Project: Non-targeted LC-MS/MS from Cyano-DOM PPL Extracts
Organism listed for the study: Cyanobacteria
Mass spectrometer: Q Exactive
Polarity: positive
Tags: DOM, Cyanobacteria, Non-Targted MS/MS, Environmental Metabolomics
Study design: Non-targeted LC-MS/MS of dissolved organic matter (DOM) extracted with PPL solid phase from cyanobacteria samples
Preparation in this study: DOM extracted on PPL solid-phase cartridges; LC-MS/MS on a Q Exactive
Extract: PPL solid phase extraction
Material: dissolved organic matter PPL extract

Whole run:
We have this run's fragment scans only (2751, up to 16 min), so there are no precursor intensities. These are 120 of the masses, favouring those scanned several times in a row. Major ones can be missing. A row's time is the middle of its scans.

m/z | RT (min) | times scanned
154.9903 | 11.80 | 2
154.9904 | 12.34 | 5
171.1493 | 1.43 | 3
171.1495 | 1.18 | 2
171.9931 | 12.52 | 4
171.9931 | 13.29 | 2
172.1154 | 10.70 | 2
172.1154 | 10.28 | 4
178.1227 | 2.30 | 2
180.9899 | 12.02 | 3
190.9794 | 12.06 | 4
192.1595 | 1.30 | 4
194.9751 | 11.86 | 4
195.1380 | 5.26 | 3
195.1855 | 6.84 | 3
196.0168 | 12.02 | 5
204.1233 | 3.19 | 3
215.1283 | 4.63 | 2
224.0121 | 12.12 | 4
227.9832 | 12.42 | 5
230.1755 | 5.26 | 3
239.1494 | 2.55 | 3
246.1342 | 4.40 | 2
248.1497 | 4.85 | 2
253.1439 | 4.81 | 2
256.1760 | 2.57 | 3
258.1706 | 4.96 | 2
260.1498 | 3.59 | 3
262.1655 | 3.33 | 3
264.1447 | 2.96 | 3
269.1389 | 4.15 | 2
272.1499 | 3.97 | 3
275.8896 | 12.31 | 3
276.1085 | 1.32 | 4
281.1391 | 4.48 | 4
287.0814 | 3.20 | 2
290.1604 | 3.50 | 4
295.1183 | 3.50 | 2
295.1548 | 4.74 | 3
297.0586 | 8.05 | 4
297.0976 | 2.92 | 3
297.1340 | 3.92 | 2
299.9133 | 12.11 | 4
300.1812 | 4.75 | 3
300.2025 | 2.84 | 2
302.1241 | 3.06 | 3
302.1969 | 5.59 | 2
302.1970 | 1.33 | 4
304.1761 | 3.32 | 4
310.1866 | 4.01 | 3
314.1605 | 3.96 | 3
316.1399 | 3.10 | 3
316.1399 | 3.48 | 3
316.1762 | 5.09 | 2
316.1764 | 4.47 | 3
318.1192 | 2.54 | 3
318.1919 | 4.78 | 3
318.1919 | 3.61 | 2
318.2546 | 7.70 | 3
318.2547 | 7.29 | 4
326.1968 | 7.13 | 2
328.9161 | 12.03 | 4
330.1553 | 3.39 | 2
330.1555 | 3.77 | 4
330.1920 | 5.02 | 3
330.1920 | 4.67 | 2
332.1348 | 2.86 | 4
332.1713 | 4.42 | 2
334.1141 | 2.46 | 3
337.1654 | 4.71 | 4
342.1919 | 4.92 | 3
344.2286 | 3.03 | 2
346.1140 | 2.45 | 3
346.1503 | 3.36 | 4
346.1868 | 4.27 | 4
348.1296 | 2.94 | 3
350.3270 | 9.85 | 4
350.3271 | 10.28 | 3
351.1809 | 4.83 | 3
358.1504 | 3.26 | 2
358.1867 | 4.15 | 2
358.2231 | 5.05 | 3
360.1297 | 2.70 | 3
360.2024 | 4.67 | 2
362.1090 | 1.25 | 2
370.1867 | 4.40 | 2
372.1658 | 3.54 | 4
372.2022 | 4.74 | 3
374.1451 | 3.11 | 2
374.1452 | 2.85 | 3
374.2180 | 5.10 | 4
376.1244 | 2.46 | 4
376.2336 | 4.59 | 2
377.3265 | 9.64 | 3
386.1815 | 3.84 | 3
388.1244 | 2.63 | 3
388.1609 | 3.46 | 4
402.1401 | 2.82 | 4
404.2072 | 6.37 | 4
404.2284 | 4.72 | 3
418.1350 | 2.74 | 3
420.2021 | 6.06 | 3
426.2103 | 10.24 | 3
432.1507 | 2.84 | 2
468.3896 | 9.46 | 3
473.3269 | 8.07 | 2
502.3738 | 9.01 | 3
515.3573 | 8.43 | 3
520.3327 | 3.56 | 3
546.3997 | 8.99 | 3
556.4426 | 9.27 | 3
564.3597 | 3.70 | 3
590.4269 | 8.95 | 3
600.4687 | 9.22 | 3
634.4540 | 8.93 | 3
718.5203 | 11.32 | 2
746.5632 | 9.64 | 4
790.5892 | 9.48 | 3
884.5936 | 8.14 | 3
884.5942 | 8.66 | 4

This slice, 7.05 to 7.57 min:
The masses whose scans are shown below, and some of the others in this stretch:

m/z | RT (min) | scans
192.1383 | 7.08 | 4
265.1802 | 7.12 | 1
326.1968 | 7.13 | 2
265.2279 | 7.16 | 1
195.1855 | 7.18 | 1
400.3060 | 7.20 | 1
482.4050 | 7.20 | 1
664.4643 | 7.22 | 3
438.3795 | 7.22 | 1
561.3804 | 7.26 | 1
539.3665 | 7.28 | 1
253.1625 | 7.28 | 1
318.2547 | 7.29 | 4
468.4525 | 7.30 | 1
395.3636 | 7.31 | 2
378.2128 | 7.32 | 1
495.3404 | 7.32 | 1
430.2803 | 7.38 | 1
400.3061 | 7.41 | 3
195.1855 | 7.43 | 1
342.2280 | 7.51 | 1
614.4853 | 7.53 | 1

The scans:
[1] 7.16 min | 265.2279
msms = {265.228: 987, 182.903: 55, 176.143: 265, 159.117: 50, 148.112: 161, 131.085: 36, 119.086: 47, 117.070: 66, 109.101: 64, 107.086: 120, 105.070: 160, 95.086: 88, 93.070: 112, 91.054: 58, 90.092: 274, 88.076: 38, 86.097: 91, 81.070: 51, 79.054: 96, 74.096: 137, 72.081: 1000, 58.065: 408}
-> The ion is C16H29N2O+.
Peak assignments:
- 58.065 C3H8N+
- 72.081 C4H10N+
- 74.096 C4H12N+
- 79.054 C6H7+
- 81.070 C6H9+
- 86.097 C5H12N+
- 90.092 C4H12NO+
- 91.054 C7H7+
- 93.070 C7H9+
- 95.086 C7H11+
- 105.070 C8H9+
- 107.086 C8H11+
- 109.101 C8H13+
- 117.070 C9H9+
- 119.086 C9H11+
- 148.112 C10H14N+
- 176.143 C12H18N+ (C4H11NO lost)
- 265.228 C16H29N2O+ precursor

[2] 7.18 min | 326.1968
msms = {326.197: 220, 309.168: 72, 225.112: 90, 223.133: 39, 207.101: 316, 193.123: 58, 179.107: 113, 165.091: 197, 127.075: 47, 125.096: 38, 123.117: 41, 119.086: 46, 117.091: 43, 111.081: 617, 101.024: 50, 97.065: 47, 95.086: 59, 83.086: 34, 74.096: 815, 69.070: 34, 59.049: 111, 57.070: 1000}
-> The ion is C17H28NO5+.
Peak assignments:
- 57.070 C4H9+
- 59.049 C3H7O+
- 95.086 C7H11+
- 97.065 C6H9O+
- 101.024 C4H5O3+
- 111.081 C7H11O+
- 117.091 C6H13O2+
- 119.086 C9H11+
- 123.117 C9H15+
- 127.075 C7H11O2+
- 165.091 C10H13O2+
- 179.107 C11H15O2+
- 193.123 C12H17O2+
- 207.101 C12H15O3+
- 225.112 C12H17O4+
- 309.168 C17H25O5+ (NH3 lost)
- 326.197 C17H28NO5+ precursor

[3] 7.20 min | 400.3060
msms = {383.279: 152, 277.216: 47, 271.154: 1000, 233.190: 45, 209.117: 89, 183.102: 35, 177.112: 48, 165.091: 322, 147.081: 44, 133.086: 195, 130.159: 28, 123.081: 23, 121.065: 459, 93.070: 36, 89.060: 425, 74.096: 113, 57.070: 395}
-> The ion is C22H42NO5+. Likely class: Benzene and substituted derivatives.
Peak assignments:
- 57.070 C4H9+
- 121.065 C8H9O+
- 147.081 C10H11O+
- 165.091 C10H13O2+
- 209.117 C12H17O3+
- 271.154 C14H23O5+
- 383.279 C22H39O5+ (NH3 lost)

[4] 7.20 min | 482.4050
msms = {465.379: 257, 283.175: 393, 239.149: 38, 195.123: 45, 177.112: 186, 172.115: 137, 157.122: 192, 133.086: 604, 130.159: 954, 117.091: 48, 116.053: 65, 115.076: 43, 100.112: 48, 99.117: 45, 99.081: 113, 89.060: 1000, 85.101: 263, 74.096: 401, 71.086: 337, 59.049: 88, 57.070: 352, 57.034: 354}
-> The ion is C25H56NO7+. Likely class: Organooxygen compounds.
Peak assignments:
- 57.034 C3H5O+
- 57.070 C4H9+
- 59.049 C3H7O+
- 71.086 C5H11+
- 85.101 C6H13+
- 99.081 C6H11O+
- 99.117 C7H15+
- 115.076 C6H11O2+
- 117.091 C6H13O2+
- 157.122 C9H17O2+
- 195.123 C8H19O5+
- 283.175 C12H27O7+
- 465.379 C25H53O7+ (NH3 lost)

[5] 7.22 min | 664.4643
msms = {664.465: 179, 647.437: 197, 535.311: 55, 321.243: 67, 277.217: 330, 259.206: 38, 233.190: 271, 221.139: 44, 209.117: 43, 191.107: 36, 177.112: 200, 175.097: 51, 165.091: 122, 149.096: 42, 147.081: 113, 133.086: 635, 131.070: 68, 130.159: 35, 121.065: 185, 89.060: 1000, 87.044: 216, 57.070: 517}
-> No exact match. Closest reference: Nonoxynol-9, CCCCCCCCCc1ccc(OCCOCCOCCOCCOCCOCCOCCOCCOCCO)cc1 ([M+NH4]+ 634.4525), shifted by +30.0106 (+CH2O). 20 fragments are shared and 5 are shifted. Formula C34H62O11, [M+NH4]+. The link is tentative.
Peak assignments:
- 57.070 C4H9+
- 87.044 C4H7O2+
- 89.060 C4H9O2+
- 121.065 C8H9O+
- 131.070 C6H11O3+
- 133.086 C6H13O3+
- 147.081 C10H11O+
- 149.096 C10H13O+
- 165.091 C10H13O2+
- 175.097 C8H15O4+
- 177.112 C8H17O4+
- 191.107 C12H15O2+
- 209.117 C12H17O3+
- 221.139 C10H21O5+
- 277.217 C18H29O2+
- 321.243 C20H33O3+
- 647.437 C34H63O11+ (NH3 lost)
- 664.465 C34H66NO11+ precursor

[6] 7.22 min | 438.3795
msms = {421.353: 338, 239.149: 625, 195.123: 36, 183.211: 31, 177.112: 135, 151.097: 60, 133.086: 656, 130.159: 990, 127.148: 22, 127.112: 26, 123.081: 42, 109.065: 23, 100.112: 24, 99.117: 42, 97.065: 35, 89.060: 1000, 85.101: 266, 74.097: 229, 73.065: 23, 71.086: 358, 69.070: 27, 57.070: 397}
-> The ion is C23H52NO6+. Likely class: Organooxygen compounds.
Peak assignments:
- 57.070 C4H9+
- 71.086 C5H11+
- 85.101 C6H13+
- 99.117 C7H15+
- 123.081 C8H11O+
- 151.097 C6H15O4+
- 239.149 C10H23O6+
- 421.353 C23H49O6+ (NH3 lost)

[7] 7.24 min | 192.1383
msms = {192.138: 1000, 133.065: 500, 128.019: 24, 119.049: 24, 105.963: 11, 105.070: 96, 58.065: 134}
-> The ion is C12H18NO+.
Peak assignments:
- 58.065 C3H8N+
- 105.070 C8H9+ (C4H9NO lost)
- 119.049 C8H7O+ (C4H11N lost)
- 133.065 C9H9O+ (C3H9N lost)
- 192.138 C12H18NO+ precursor

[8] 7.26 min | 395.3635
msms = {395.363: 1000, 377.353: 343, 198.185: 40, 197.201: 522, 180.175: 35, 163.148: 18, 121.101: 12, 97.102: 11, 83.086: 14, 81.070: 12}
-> Best ion formula, uncertain: C24H47N2O2+.
Peak assignments:
- 180.175 C12H22N+
- 197.201 C12H25N2+
- 198.185 C12H24NO+
- 377.353 C24H45N2O+ (H2O lost)
- 395.363 C24H47N2O2+ precursor

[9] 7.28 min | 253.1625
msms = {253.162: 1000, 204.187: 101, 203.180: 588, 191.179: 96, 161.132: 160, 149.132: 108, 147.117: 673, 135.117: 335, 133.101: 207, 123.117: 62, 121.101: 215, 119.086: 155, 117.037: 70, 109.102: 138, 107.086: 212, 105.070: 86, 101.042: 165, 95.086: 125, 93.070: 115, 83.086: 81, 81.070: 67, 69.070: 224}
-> The ion is C15H25OS+.
Peak assignments:
- 69.070 C5H9+
- 81.070 C6H9+
- 83.086 C6H11+
- 93.070 C7H9+
- 95.086 C7H11+
- 101.042 C5H9S+
- 105.070 C8H9+
- 107.086 C8H11+
- 109.102 C8H13+
- 117.037 C5H9OS+
- 119.086 C9H11+
- 121.101 C9H13+
- 123.117 C9H15+
- 133.101 C10H13+
- 135.117 C10H15+
- 147.117 C11H15+
- 149.132 C11H17+
- 161.132 C12H17+ (C3H8OS lost)
- 191.179 C14H23+ (CH2OS lost)
- 203.180 C15H23+ (H2OS lost)
- 204.187 C15H24+•
- 253.162 C15H25OS+ precursor

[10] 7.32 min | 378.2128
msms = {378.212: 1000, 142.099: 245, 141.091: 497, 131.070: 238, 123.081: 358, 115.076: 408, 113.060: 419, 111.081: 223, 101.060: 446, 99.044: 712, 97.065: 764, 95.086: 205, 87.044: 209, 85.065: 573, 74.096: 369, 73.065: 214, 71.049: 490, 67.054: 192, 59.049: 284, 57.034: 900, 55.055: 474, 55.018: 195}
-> The ion is C17H32NO8+.
Peak assignments:
- 55.018 C3H3O+
- 55.055 C4H7+
- 57.034 C3H5O+
- 59.049 C3H7O+
- 67.054 C5H7+
- 71.049 C4H7O+
- 73.065 C4H9O+
- 85.065 C5H9O+
- 87.044 C4H7O2+
- 95.086 C7H11+
- 97.065 C6H9O+
- 99.044 C5H7O2+
- 101.060 C5H9O2+
- 111.081 C7H11O+
- 113.060 C6H9O2+
- 115.076 C6H11O2+
- 123.081 C8H11O+
- 131.070 C6H11O3+
- 141.091 C8H13O2+
- 378.212 C17H32NO8+ precursor

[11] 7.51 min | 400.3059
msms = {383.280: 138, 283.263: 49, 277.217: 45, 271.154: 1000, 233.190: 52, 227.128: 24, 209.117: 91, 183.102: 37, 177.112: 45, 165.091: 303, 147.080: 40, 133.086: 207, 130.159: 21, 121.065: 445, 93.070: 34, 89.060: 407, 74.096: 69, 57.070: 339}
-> The ion is C22H42NO5+. Likely class: Benzene and substituted derivatives.
Peak assignments:
- 57.070 C4H9+
- 121.065 C8H9O+
- 147.080 C10H11O+
- 165.091 C10H13O2+
- 209.117 C12H17O3+
- 271.154 C14H23O5+
- 283.263 C18H35O2+
- 383.280 C22H39O5+ (NH3 lost)

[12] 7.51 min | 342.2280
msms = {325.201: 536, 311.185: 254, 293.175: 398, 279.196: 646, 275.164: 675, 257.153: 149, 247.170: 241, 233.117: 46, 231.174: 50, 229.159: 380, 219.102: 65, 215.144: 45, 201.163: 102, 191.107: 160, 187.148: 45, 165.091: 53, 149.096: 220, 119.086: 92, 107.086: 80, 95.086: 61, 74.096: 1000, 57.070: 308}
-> The ion is C18H32NO5+.
Peak assignments:
- 57.070 C4H9+
- 95.086 C7H11+
- 107.086 C8H11+
- 119.086 C9H11+
- 149.096 C10H13O+
- 165.091 C10H13O2+
- 187.148 C14H19+
- 201.163 C15H21+
- 215.144 C15H19O+
- 229.159 C16H21O+
- 231.174 C16H23O+
- 247.170 C16H23O2+
- 257.153 C17H21O2+
- 275.164 C17H23O3+
- 279.196 C17H27O3+ (CH5NO2 lost)
- 293.175 C17H25O4+
- 311.185 C17H27O5+ (CH5N lost)
- 325.201 C18H29O5+ (NH3 lost)

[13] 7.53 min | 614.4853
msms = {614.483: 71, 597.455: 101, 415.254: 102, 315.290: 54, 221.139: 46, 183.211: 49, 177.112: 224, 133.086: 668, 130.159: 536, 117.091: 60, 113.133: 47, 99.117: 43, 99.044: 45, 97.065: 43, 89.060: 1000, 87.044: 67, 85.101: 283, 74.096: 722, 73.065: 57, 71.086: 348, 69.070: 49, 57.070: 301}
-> The ion is C31H68NO10+. Likely class: Organooxygen compounds.
Peak assignments:
- 57.070 C4H9+
- 69.070 C5H9+
- 71.086 C5H11+
- 73.065 C4H9O+
- 85.101 C6H13+
- 87.044 C4H7O2+
- 89.060 C4H9O2+
- 97.065 C6H9O+
- 99.044 C5H7O2+
- 99.117 C7H15+
- 113.133 C8H17+
- 117.091 C6H13O2+
- 133.086 C6H13O3+
- 177.112 C8H17O4+
- 183.211 C13H27+
- 221.139 C10H21O5+
- 315.290 C19H39O3+
- 415.254 C18H39O10+
- 597.455 C31H65O10+ (NH3 lost)
- 614.483 C31H68NO10+ precursor

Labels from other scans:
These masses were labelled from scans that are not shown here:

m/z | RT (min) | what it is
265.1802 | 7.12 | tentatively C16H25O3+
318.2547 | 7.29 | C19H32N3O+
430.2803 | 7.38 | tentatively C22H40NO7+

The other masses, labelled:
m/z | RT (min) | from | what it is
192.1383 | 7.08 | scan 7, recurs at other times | C12H18NO+ (perhaps background, or a peak's tail)
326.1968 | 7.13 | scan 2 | C17H28NO5+
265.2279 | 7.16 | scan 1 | C16H29N2O+
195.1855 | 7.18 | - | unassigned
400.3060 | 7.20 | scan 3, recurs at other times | C22H42NO5+ (perhaps background, or a peak's tail)
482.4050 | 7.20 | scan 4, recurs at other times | C25H56NO7+ (perhaps background, or a peak's tail)
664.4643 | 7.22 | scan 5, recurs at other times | probably C34H62O11 [M+NH4]+ (perhaps background, or a peak's tail)
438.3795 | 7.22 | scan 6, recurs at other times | C23H52NO6+ (perhaps background, or a peak's tail)
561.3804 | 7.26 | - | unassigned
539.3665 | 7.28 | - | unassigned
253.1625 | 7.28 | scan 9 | C15H25OS+
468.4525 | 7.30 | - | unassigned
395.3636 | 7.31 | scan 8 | tentatively C24H47N2O2+
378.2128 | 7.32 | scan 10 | C17H32NO8+
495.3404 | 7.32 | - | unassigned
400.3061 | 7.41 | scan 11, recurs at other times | C22H42NO5+ (perhaps background, or a peak's tail)
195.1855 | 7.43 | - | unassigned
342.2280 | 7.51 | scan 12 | C18H32NO5+
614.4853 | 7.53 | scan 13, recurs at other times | C31H68NO10+ (perhaps background, or a peak's tail)